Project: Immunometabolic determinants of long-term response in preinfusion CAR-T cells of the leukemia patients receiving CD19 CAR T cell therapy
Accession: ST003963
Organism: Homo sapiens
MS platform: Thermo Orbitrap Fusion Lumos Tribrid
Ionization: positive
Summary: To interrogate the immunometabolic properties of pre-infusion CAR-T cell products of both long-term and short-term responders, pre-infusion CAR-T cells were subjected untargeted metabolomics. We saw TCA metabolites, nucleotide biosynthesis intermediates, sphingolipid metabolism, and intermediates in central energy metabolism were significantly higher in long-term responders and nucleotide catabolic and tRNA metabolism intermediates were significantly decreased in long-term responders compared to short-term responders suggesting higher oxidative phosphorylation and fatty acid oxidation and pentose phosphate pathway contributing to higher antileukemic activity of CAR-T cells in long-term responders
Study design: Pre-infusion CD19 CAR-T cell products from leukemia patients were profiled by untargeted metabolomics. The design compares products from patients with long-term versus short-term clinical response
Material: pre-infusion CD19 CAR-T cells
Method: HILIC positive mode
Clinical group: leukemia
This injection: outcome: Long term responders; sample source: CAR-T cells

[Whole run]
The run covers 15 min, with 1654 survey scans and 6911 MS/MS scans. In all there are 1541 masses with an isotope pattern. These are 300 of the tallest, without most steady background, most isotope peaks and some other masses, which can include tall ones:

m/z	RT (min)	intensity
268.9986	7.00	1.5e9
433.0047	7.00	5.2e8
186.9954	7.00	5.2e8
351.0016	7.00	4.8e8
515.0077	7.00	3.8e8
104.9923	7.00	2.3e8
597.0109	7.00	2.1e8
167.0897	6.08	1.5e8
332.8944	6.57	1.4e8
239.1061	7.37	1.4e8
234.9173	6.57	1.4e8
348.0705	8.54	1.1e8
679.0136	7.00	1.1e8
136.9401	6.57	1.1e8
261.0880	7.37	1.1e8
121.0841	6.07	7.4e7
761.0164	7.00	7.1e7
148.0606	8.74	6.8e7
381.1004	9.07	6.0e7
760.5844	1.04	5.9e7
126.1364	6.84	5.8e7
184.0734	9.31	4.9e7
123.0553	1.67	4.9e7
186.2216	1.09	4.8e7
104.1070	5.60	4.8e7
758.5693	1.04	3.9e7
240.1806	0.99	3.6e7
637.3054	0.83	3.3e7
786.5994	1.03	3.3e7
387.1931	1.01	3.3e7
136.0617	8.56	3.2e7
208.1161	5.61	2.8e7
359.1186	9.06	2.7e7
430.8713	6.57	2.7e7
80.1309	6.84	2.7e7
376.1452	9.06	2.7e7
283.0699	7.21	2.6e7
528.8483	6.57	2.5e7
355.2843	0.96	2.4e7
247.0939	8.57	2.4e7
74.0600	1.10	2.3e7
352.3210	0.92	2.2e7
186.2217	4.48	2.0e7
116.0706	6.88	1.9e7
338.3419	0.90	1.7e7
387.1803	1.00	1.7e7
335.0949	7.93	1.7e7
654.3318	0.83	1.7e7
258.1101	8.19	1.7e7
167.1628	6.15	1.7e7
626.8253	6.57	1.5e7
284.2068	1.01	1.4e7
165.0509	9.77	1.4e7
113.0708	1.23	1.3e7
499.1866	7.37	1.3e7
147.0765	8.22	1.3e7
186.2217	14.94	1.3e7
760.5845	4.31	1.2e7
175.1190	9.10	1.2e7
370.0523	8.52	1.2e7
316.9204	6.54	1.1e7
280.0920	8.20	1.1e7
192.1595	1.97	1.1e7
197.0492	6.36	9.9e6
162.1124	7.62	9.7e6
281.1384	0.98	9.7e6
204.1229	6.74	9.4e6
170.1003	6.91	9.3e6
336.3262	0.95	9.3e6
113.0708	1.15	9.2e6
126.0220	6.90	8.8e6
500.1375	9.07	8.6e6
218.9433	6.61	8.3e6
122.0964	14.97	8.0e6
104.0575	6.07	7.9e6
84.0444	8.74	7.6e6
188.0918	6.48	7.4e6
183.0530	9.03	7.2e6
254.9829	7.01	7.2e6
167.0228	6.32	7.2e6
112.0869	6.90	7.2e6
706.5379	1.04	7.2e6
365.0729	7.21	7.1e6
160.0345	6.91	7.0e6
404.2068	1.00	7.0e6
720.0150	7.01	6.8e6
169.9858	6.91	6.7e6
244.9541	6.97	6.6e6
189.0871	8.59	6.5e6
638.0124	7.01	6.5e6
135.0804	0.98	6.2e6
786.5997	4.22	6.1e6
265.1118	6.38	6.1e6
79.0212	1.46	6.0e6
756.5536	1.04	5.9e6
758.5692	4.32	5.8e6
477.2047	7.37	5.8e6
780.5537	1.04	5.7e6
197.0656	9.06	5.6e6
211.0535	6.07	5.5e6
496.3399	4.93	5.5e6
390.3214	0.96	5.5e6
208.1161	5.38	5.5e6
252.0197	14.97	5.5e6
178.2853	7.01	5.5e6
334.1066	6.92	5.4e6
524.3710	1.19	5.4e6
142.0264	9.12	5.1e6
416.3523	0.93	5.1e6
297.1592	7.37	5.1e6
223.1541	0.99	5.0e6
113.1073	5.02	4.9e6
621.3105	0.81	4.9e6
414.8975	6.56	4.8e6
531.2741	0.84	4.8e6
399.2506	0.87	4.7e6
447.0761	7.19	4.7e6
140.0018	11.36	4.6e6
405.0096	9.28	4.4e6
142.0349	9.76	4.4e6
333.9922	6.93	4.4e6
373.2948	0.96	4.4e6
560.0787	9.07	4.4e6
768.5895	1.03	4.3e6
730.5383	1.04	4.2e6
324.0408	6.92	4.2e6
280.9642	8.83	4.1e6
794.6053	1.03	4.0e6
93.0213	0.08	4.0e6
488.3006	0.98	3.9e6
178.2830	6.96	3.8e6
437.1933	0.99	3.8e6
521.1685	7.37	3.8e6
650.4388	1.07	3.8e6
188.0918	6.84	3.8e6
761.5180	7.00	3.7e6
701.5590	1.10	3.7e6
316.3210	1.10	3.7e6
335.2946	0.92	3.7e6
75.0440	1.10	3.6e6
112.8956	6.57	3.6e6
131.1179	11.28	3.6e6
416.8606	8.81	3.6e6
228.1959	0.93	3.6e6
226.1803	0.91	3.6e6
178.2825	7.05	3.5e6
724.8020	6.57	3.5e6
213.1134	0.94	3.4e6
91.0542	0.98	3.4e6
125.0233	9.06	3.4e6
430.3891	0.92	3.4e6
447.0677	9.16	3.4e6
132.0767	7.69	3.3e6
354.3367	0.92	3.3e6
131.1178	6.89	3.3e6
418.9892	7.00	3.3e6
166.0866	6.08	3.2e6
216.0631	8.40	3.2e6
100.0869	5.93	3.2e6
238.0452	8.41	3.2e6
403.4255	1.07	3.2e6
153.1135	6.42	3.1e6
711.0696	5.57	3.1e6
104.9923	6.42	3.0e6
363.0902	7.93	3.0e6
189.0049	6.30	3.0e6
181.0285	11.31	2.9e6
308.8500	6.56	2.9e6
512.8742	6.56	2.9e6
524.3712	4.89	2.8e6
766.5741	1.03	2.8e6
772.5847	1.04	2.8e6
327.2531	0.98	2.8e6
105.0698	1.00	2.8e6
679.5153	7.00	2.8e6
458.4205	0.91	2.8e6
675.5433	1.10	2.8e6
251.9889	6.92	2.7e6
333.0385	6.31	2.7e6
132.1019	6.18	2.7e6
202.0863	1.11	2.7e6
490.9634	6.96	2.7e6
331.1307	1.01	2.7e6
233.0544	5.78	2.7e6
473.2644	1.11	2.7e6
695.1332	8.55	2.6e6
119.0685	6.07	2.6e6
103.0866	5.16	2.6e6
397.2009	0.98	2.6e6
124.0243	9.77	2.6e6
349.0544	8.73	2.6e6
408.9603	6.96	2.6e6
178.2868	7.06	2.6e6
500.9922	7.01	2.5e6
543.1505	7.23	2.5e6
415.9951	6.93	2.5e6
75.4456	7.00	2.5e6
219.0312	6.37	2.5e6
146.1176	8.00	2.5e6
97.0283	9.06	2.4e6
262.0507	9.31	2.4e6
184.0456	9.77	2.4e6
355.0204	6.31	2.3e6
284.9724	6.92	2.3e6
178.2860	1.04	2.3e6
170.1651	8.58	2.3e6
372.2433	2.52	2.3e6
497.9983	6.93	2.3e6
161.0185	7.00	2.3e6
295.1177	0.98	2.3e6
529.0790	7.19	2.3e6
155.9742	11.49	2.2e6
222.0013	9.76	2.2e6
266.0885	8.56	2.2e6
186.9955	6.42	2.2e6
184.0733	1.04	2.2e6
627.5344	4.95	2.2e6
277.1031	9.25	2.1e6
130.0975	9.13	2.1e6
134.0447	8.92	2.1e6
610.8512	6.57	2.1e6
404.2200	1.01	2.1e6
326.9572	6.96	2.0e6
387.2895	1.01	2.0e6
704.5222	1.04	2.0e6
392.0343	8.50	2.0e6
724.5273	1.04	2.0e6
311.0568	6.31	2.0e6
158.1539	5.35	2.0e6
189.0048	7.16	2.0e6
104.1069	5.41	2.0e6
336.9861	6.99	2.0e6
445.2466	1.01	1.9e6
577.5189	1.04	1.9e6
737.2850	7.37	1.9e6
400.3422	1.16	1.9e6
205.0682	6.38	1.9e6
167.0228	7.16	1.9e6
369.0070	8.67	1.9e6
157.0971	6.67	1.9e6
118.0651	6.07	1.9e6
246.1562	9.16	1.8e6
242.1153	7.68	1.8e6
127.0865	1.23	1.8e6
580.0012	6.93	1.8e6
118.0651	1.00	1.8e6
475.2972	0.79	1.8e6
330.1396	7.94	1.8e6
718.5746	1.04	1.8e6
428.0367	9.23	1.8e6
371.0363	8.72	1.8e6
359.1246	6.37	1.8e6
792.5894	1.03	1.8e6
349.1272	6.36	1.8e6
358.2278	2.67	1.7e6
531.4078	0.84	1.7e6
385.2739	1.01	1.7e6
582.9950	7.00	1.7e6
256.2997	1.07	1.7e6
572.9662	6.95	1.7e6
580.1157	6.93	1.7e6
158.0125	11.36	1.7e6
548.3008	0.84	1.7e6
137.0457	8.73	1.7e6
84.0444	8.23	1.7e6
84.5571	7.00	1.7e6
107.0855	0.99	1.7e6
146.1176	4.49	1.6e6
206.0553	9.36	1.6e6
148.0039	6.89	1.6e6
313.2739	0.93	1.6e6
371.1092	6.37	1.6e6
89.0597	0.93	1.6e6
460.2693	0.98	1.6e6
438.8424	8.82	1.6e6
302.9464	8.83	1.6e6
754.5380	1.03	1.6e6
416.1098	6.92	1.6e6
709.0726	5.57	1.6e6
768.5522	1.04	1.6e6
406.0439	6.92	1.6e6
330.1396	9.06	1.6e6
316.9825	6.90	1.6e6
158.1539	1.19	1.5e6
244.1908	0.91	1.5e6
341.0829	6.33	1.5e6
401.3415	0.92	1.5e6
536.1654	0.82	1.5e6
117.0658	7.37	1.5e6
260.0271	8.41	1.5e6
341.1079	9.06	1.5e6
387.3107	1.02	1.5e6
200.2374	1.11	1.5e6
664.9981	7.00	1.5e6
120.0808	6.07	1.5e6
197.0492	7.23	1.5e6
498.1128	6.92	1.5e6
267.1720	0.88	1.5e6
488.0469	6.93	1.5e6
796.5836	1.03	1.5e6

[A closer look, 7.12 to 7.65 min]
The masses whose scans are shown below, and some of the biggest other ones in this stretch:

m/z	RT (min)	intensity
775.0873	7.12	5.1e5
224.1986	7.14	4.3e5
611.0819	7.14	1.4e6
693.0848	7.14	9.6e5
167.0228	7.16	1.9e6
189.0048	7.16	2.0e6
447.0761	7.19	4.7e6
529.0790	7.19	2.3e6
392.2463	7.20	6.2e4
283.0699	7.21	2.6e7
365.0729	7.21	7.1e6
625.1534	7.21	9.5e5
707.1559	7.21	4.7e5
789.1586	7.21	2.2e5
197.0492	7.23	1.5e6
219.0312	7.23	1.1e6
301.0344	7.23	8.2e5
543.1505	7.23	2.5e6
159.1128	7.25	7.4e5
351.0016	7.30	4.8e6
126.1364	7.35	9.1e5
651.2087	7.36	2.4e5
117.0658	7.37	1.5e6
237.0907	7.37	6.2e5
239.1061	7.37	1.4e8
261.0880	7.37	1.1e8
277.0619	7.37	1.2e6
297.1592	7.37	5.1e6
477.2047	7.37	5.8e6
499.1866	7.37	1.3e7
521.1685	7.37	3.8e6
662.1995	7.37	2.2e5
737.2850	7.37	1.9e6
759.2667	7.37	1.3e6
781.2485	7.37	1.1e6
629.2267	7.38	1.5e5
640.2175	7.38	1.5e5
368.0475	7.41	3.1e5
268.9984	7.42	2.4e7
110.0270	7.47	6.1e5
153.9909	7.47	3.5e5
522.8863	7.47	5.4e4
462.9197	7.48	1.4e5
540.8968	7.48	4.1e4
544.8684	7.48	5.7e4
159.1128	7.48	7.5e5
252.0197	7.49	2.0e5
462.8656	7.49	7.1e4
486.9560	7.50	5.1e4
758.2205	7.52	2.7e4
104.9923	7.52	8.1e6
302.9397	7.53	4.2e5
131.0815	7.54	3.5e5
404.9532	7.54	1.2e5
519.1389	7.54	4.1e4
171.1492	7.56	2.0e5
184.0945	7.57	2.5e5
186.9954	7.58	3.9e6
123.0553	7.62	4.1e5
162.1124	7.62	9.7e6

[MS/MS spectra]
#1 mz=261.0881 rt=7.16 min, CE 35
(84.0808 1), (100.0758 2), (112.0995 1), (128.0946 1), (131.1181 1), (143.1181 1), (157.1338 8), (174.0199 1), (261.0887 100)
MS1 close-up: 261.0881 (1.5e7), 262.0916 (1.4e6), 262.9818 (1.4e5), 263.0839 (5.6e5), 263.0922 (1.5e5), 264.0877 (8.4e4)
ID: Likely 4-(2-Hydroxyethyl)-1-piperazineethanesulfonic acid, O=S(=O)(O)CCN1CCN(CCO)CC1 (C8H18N2O4S, [M+Na]+). (p = 0.88). Likely class: Diazinanes.
Fragment ions: 84.0808 C5H10N+; 100.0758 C5H10NO+; 131.1181 C6H15N2O+ from *N1CCN(CCO)CC1; 143.1181 C7H15N2O+ from *CN1CCN(CCO)CC1; 157.1338 C8H17N2O+ from *CCN1CCN(CCO)CC1; 174.0199 C4H9NNaO3S+; 261.0887 precursor
Ranked candidates for C8H18N2O4S [M+Na]+: 4-(2-Hydroxyethyl)-1-piperazineethanesulfonic acid, O=S(=O)(O)CCN1CCN(CCO)CC1: 88%; other: 12%

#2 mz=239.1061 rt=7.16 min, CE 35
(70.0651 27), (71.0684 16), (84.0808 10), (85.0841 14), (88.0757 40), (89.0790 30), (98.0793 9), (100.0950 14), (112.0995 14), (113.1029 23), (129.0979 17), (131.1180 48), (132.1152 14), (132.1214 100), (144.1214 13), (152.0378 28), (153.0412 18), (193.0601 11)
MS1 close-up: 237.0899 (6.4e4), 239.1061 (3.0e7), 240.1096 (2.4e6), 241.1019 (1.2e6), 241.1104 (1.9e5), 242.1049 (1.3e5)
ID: Comes out with scan 1, and the two masses fit one molecule, C8H18N2O4S, as [M+Na]+ there and [M+H]+ here. So this ion is probably C8H19N2O4S+.

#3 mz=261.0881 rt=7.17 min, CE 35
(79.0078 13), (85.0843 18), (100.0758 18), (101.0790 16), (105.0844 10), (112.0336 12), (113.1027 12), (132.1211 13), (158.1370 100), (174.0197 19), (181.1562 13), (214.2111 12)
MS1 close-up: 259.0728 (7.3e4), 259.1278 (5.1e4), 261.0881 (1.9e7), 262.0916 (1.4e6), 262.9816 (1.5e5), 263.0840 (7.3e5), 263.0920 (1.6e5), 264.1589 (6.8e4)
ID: Ion formula C8H18N2NaO4S+; adduct and structure open. A better scan would help confirm this. Much of the strong signal is not assigned to this ion.

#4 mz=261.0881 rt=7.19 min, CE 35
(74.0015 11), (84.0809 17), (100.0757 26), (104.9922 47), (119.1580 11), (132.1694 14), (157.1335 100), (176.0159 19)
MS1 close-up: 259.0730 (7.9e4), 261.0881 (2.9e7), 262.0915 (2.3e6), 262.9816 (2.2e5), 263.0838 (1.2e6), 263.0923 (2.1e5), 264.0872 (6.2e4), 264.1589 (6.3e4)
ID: [M+Na]+ of C8H18N2O4S: 4-(2-Hydroxyethyl)-1-piperazineethanesulfonic acid, O=S(=O)(O)CCN1CCN(CCO)CC1. (p = 0.91). Likely class: Diazinanes. A better scan would help confirm this.
Fragment ions: 84.0809 C5H10N+; 100.0757 C5H10NO+; 157.1335 C8H17N2O+ from *CCN1CCN(CCO)CC1
Ranked candidates for C8H18N2O4S [M+Na]+: 4-(2-Hydroxyethyl)-1-piperazineethanesulfonic acid, O=S(=O)(O)CCN1CCN(CCO)CC1: 91%; other: 9%

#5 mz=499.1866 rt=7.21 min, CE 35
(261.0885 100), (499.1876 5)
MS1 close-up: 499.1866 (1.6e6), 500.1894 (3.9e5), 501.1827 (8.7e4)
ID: Appears at about the same time as scan 1, and the two masses fit one molecule, C8H18N2O4S, as [M+Na]+ there and [2M+Na]+ here. The ion is then C16H36N4NaO8S2+.

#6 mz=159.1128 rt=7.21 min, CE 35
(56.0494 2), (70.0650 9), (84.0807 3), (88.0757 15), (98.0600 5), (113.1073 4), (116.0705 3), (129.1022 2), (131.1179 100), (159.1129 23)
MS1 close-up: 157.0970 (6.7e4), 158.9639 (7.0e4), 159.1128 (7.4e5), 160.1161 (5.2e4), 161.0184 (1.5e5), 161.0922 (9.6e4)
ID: Likely 4-(2-hydroxyethyl)piperazine-1-carbaldehyde, O=CN1CCN(CCO)CC1 (C7H14N2O2, [M+H]+). (p = 0.74). Likely class: Diazinanes.
Fragment ions: 70.0650 C4H8N+; 88.0757 C4H10NO+; 98.0600 C5H8NO+; 131.1179 C6H15N2O+; 159.1129 precursor
Ranked candidates for C7H14N2O2 [M+H]+: 4-(2-hydroxyethyl)piperazine-1-carbaldehyde, O=CN1CCN(CCO)CC1: 74%; 1-(2-hydroxyethyl)-3-methylpiperazin-2-one, CC1NCCN(CCO)C1=O: 3%; other: 23%

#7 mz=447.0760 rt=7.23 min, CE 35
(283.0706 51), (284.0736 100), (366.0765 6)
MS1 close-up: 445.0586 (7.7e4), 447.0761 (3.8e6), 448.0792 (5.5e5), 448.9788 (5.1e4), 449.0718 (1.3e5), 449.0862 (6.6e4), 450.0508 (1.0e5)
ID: Formula candidates: C13H25N2O9P2S+ 0.26.

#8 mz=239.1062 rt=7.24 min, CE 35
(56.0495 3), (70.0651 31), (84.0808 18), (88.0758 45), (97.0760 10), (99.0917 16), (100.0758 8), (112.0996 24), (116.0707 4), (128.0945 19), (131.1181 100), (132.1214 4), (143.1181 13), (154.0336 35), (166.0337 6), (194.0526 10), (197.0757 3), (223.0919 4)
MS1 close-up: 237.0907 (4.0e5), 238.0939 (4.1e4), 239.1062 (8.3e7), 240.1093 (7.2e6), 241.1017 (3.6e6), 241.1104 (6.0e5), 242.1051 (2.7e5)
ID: Comes out with scan 1, and together they fit one molecule, C8H18N2O4S, as [M+Na]+ there and [M+H]+ here. Likely 4-(2-Hydroxyethyl)-1-piperazineethanesulfonic acid, O=S(=O)(O)CCN1CCN(CCO)CC1 (C8H18N2O4S, [M+H]+). (p = 0.83). Likely class: Diazinanes.
Fragment ions: 70.0651 C4H8N+; 84.0808 C5H10N+; 88.0758 C4H10NO+; 97.0760 C5H9N2+; 99.0917 C5H11N2+; 100.0758 C5H10NO+; 116.0707 C5H10NO2+; 131.1181 C6H15N2O+ from *N1CCN(CCO)CC1; 143.1181 C7H15N2O+ from *CN1CCN(CCO)CC1
Ranked candidates for C8H18N2O4S [M+H]+: 4-(2-Hydroxyethyl)-1-piperazineethanesulfonic acid, O=S(=O)(O)CCN1CCN(CCO)CC1: 83%; other: 17%

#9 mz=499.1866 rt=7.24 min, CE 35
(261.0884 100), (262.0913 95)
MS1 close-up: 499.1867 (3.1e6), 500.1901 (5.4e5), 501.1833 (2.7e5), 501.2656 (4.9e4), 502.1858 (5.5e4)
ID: Elutes with scan 1, and the two masses fit one molecule, C8H18N2O4S, as [M+Na]+ there and [2M+Na]+ here. That would make the ion C16H36N4NaO8S2+.

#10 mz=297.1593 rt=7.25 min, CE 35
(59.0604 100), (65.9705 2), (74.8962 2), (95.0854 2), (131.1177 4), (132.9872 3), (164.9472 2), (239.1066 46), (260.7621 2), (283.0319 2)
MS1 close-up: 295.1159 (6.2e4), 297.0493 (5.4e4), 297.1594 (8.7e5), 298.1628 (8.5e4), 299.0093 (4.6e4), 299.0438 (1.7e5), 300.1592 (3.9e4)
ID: Formula candidates: C18H21N2O2+ 0.84. The first would be C18H20N2O2 as [M+H]+. Assuming C18H21N2O2+: fragments: 239.1066 C16H15O2+, 59.0604 C2H7N2+.

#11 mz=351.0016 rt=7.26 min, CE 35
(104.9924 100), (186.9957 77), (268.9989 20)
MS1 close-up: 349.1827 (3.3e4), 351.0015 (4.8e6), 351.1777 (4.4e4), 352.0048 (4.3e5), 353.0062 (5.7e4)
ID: Probably not a sample metabolite as such: salt cluster ion, C8H12O8Na5+. (p = 0.97)

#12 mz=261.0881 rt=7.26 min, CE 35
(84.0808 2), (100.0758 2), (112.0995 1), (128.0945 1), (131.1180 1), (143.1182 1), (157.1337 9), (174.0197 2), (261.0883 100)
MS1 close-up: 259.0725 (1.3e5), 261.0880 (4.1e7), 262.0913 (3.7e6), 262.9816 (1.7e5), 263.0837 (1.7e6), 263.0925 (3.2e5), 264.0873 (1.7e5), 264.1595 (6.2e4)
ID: Likely 4-(2-Hydroxyethyl)-1-piperazineethanesulfonic acid, O=S(=O)(O)CCN1CCN(CCO)CC1 (C8H18N2O4S, [M+Na]+). (p = 0.88). Likely class: Diazinanes.
Fragment ions: 84.0808 C5H10N+; 100.0758 C5H10NO+; 131.1180 C6H15N2O+ from *N1CCN(CCO)CC1; 143.1182 C7H15N2O+ from *CN1CCN(CCO)CC1; 157.1337 C8H17N2O+ from *CCN1CCN(CCO)CC1; 174.0197 C4H9NNaO3S+; 261.0883 precursor
Ranked candidates for C8H18N2O4S [M+Na]+: 4-(2-Hydroxyethyl)-1-piperazineethanesulfonic acid, O=S(=O)(O)CCN1CCN(CCO)CC1: 88%; other: 12%

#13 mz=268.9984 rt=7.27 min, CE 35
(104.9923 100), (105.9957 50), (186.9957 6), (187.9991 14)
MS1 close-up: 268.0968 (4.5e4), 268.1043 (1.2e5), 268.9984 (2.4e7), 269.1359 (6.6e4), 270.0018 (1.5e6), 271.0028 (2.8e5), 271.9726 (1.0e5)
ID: Probably not a sample metabolite as such: salt cluster ion, C6H9O6Na4+. (p = 0.97)

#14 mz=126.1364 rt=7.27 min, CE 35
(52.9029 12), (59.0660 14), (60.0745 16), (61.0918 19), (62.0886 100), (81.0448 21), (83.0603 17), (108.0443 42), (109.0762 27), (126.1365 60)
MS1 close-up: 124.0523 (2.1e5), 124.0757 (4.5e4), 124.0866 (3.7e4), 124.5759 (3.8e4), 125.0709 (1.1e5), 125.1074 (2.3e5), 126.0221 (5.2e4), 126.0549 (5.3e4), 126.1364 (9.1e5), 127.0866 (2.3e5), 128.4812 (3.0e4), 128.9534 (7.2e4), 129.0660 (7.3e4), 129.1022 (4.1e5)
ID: Unknown.

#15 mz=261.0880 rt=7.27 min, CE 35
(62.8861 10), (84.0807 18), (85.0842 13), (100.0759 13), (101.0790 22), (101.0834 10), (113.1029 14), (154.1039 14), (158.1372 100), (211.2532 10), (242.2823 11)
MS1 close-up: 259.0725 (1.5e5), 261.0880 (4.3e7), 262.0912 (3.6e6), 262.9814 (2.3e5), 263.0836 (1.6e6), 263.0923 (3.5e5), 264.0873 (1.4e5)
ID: Ion formula C8H18N2NaO4S+; adduct and structure open. This ion alone may not settle the call. Much of the strong signal is not assigned to this ion.

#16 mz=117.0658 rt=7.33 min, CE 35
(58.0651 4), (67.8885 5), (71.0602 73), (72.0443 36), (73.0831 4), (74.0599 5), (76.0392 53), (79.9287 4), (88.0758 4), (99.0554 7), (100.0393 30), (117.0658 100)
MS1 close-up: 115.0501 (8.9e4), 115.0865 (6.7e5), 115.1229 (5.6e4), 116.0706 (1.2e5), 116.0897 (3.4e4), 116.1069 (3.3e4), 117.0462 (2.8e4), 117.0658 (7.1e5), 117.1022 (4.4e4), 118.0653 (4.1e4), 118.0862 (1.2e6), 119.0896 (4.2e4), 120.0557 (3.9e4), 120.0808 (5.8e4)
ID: Ion formula C4H9N2O2+; adduct and structure open. (p = 1.00). Likely class: Carboxylic acids and derivatives.
Fragment ions: 58.0651 C3H8N+; 71.0602 C3H7N2+; 72.0443 C3H6NO+; 74.0599 C3H8NO+; 76.0392 C2H6NO2+; 99.0554 C4H7N2O+; 100.0393 C4H6NO2+; 117.0658 precursor

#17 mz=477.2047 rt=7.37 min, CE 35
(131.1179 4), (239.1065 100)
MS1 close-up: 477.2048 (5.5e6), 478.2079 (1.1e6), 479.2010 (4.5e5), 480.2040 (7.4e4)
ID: This mass peaks at the same time as that of scan 1, and together they fit one molecule, C8H18N2O4S, as [M+Na]+ there and [2M+H]+ here. So this ion is probably C16H37N4O8S2+.
Fragment ions: 131.1179 C6H15N2O+

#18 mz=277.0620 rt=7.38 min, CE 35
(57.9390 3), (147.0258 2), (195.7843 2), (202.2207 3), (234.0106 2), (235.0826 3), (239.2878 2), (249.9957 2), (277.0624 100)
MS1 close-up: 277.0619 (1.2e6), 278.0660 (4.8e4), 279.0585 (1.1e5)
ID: This mass peaks at the same time as that of scan 1, and together they fit one molecule, C8H18N2O4S, as [M+Na]+ there and [M+K]+ here. So this ion is probably C8H18KN2O4S+.

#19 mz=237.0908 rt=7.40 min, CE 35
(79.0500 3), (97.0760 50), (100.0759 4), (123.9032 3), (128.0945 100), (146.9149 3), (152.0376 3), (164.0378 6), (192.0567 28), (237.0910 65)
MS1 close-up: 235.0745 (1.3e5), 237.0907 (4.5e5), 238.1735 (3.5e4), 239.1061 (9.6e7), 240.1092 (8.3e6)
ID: By mass alone: 97.0760 C5H9N2+. Formula candidates: C8H17N2O4S+ 0.16.

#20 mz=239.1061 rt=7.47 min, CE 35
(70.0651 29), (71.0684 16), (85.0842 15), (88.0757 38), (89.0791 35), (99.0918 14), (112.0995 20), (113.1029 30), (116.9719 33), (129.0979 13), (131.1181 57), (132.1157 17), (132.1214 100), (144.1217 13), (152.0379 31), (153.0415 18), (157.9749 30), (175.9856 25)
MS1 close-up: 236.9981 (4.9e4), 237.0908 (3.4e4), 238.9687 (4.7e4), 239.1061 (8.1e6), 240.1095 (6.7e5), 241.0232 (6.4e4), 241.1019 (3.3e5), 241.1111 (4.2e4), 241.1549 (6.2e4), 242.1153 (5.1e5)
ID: This mass peaks at the same time as that of scan 1, and the two masses fit one molecule, C8H18N2O4S, as [M+Na]+ there and [M+H]+ here. That would make the ion C8H19N2O4S+.

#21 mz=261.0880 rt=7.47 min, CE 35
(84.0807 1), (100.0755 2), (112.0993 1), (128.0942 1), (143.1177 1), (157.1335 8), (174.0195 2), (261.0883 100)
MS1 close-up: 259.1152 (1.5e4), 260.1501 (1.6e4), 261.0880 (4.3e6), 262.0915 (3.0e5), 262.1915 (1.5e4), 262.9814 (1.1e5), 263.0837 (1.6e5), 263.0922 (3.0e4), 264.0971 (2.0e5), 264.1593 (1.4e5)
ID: Likely 4-(2-Hydroxyethyl)-1-piperazineethanesulfonic acid, O=S(=O)(O)CCN1CCN(CCO)CC1 (C8H18N2O4S, [M+Na]+). (p = 0.88). Likely class: Diazinanes.
Fragment ions: 84.0807 C5H10N+; 100.0755 C5H10NO+; 143.1177 C7H15N2O+ from *CN1CCN(CCO)CC1; 157.1335 C8H17N2O+ from *CCN1CCN(CCO)CC1; 174.0195 C4H9NNaO3S+; 261.0883 precursor
Ranked candidates for C8H18N2O4S [M+Na]+: 4-(2-Hydroxyethyl)-1-piperazineethanesulfonic acid, O=S(=O)(O)CCN1CCN(CCO)CC1: 88%; other: 12%

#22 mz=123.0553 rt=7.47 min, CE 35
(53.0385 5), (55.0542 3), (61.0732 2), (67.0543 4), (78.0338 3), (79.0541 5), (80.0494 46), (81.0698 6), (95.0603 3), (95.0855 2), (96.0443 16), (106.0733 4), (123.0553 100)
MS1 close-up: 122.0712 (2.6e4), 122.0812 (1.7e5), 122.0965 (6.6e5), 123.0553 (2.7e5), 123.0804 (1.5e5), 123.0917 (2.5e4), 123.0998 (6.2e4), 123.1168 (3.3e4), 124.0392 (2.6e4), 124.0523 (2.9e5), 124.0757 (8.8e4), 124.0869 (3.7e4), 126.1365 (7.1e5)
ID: [M+H]+ of C6H6N2O; probably Nicotinamide, NC(=O)c1cccnc1 or a near isomer. (p = 0.79). Likely class: Pyridines and derivatives.
Fragment ions: 53.0385 C4H5+; 55.0542 C4H7+; 67.0543 C5H7+; 78.0338 C5H4N+; 80.0494 C5H6N+; 95.0603 C5H7N2+; 96.0443 C5H6NO+; 123.0553 precursor
Ranked candidates for C6H6N2O [M+H]+: Nicotinamide, NC(=O)c1cccnc1: 46%; other: 54%

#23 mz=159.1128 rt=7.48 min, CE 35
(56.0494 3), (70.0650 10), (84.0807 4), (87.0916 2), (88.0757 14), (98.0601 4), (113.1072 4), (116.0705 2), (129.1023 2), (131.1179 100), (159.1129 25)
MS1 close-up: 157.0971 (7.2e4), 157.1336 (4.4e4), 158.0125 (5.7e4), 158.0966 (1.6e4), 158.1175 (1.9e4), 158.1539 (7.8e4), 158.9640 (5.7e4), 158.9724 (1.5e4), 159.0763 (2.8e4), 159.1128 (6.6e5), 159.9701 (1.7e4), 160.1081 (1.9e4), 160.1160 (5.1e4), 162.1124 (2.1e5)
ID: Likely 4-(2-hydroxyethyl)piperazine-1-carbaldehyde, O=CN1CCN(CCO)CC1 (C7H14N2O2, [M+H]+). (p = 0.74). Likely class: Diazinanes.
Fragment ions: 70.0650 C4H8N+; 88.0757 C4H10NO+; 98.0601 C5H8NO+; 113.1072 C6H13N2+; 131.1179 C6H15N2O+; 159.1129 precursor
Ranked candidates for C7H14N2O2 [M+H]+: 4-(2-hydroxyethyl)piperazine-1-carbaldehyde, O=CN1CCN(CCO)CC1: 74%; 1-(2-hydroxyethyl)-3-methylpiperazin-2-one, CC1NCCN(CCO)C1=O: 3%; other: 23%

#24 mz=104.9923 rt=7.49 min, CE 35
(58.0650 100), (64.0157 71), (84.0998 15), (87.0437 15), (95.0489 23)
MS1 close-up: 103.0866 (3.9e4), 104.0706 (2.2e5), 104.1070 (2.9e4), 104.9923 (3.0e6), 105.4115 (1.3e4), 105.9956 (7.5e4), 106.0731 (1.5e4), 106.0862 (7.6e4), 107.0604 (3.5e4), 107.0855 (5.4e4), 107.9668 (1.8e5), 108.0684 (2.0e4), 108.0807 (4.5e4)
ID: No confident match or formula.

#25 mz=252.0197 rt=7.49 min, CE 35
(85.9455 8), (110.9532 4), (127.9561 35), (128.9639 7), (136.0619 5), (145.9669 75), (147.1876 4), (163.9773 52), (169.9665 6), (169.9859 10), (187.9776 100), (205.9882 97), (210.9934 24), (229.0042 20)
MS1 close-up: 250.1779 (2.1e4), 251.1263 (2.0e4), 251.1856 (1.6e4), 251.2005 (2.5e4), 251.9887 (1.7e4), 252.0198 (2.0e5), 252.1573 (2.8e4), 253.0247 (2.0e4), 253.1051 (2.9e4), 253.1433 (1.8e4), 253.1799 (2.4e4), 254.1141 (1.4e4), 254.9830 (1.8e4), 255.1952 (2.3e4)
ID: Likely inorganic or metal-containing ion. (p = 0.80)

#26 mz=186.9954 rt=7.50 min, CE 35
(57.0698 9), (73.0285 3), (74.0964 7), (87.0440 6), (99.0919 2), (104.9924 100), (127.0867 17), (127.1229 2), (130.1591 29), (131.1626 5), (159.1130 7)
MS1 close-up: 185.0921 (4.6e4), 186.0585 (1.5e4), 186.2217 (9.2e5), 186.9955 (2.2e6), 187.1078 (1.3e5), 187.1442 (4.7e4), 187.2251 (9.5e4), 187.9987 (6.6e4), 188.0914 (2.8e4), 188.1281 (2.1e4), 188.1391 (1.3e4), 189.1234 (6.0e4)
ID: Unknown.

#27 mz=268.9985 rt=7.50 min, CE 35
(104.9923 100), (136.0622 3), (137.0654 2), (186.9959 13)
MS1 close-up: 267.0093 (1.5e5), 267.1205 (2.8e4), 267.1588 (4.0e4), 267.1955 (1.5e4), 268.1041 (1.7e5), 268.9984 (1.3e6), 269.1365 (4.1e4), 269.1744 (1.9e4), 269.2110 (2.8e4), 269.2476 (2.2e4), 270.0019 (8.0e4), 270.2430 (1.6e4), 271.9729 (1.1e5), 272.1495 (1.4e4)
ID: Probably not a sample metabolite as such: salt cluster ion, C6H9O6Na4+. (p = 0.97)

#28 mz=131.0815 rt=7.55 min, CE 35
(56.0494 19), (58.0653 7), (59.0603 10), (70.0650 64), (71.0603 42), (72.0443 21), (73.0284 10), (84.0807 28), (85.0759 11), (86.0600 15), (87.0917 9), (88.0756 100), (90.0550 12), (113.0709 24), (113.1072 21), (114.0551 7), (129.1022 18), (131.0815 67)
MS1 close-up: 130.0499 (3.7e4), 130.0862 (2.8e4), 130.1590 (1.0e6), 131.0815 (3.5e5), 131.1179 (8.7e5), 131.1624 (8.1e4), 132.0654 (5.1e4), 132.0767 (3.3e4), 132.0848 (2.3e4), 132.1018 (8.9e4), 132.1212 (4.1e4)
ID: Likely formula C5H10N2O2 ([M+H]+, ion C5H11N2O2+). (p = 0.94).
Fragment ions: 56.0494 C3H6N+; 58.0653 C3H8N+; 59.0603 C2H7N2+; 70.0650 C4H8N+; 71.0603 C3H7N2+; 72.0443 C3H6NO+; 73.0284 C3H5O2+; 85.0759 C4H9N2+; 86.0600 C4H8NO+; 87.0917 C4H11N2+; 88.0756 C4H10NO+; 90.0550 C3H8NO2+; 113.0709 C5H9N2O+; 114.0551 C5H8NO2+; 131.0815 precursor

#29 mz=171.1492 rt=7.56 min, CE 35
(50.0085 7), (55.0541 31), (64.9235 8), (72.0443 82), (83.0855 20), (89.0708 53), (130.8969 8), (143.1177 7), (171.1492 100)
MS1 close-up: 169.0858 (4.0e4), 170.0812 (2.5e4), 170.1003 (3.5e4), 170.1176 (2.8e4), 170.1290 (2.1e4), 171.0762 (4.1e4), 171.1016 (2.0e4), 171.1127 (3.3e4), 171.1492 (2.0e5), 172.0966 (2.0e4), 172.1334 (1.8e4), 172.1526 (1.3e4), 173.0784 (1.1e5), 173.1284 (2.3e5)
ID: Likely formula C9H18N2O ([M+H]+, ion C9H19N2O+). (p = 0.88).
Fragment ions: 55.0541 C4H7+; 72.0443 C3H6NO+; 83.0855 C6H11+; 89.0708 C3H9N2O+; 143.1177 C7H15N2O+; 171.1492 precursor
Ranked candidates for C9H18N2O [M+H]+: 3-Cyclohexyl-1,1-dimethylurea, CN(C)C(=O)NC1CCCCC1: 14%; other: 86%

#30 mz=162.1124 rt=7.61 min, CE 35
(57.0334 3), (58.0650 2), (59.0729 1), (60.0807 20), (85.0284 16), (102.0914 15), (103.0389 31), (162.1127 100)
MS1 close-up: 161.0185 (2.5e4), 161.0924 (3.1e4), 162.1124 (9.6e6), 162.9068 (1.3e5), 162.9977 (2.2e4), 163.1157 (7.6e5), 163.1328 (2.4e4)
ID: Ion formula C7H16NO3+; adduct and structure open. (p = 1.00).
Fragment ions: 57.0334 C3H5O+; 58.0650 C3H8N+; 60.0807 C3H10N+; 85.0284 C4H5O2+; 102.0914 C5H12NO+; 103.0389 C4H7O3+; 162.1127 precursor

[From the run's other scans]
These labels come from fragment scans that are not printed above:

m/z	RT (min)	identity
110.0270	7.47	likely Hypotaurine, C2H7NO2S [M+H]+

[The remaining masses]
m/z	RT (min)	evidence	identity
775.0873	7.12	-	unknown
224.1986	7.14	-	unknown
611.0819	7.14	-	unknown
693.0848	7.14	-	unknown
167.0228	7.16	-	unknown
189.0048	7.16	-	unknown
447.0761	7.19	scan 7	unknown
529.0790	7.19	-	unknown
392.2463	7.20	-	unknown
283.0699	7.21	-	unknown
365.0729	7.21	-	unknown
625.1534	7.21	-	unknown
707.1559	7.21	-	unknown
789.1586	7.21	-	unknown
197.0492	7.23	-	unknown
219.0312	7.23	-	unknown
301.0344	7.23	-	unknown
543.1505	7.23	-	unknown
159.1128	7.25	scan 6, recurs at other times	likely 4-(2-hydroxyethyl)piperazine-1-carbaldehyde, C7H14N2O2 [M+H]+, usually a lab contaminant (perhaps background, or a peak's tail)
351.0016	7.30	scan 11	probably a salt cluster ion
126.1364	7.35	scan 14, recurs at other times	unknown (perhaps background, or a peak's tail)
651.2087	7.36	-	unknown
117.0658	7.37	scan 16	C4H9N2O2+
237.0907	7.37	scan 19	unknown
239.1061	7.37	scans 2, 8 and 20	likely 4-(2-Hydroxyethyl)-1-piperazineethanesulfonic acid, C8H18N2O4S [M+H]+, usually a lab contaminant
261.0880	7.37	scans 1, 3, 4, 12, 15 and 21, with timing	probably [M+Na]+ of the molecule that gives 239.1061 (C8H18N2O4S), usually a lab contaminant
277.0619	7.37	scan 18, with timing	probably [M+K]+ of the molecule that gives 239.1061 (C8H18N2O4S), usually a lab contaminant
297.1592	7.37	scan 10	unknown
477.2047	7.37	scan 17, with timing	probably [2M+H]+ of the molecule that gives 239.1061 (C8H18N2O4S), usually a lab contaminant
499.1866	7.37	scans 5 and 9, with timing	probably [2M+Na]+ of the molecule that gives 239.1061 (C8H18N2O4S), usually a lab contaminant
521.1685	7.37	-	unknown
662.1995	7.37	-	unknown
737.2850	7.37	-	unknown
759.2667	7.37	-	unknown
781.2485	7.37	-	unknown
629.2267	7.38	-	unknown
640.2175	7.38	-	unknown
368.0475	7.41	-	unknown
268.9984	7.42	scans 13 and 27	probably a salt cluster ion
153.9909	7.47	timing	probably [M+2Na-H]+ of the molecule that gives 110.0270 (likely Hypotaurine)
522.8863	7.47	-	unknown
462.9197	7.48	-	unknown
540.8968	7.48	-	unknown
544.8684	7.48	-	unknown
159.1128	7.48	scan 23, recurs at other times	likely 4-(2-hydroxyethyl)piperazine-1-carbaldehyde, C7H14N2O2 [M+H]+, usually a lab contaminant (perhaps background, or a peak's tail)
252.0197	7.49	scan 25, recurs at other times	probably an inorganic or metal-containing ion (perhaps background, or a peak's tail)
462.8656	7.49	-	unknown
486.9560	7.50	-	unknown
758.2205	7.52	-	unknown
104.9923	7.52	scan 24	unknown
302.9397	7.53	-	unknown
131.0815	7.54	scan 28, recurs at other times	probably C5H10N2O2 [M+H]+ (perhaps background, or a peak's tail)
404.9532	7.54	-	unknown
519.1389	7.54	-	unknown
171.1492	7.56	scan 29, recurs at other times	probably C9H18N2O [M+H]+ (perhaps background, or a peak's tail)
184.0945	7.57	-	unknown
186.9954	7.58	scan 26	unknown
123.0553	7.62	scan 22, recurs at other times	likely Nicotinamide or an isomer, C6H6N2O [M+H]+ (perhaps background, or a peak's tail)
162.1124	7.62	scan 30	C7H16NO3+

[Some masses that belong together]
- At 7.37 min, 5 masses probably come from one molecule, likely 4-(2-Hydroxyethyl)-1-piperazineethanesulfonic acid (C8H18N2O4S), usually a lab contaminant: 239.1061 [M+H]+, 261.0880 [M+Na]+, 277.0619 [M+K]+, 477.2047 [2M+H]+ and 499.1866 [2M+Na]+.
- At 7.47 min, 2 masses probably come from one molecule, likely Hypotaurine (C2H7NO2S): 110.0270 [M+H]+ and 153.9909 [M+2Na-H]+.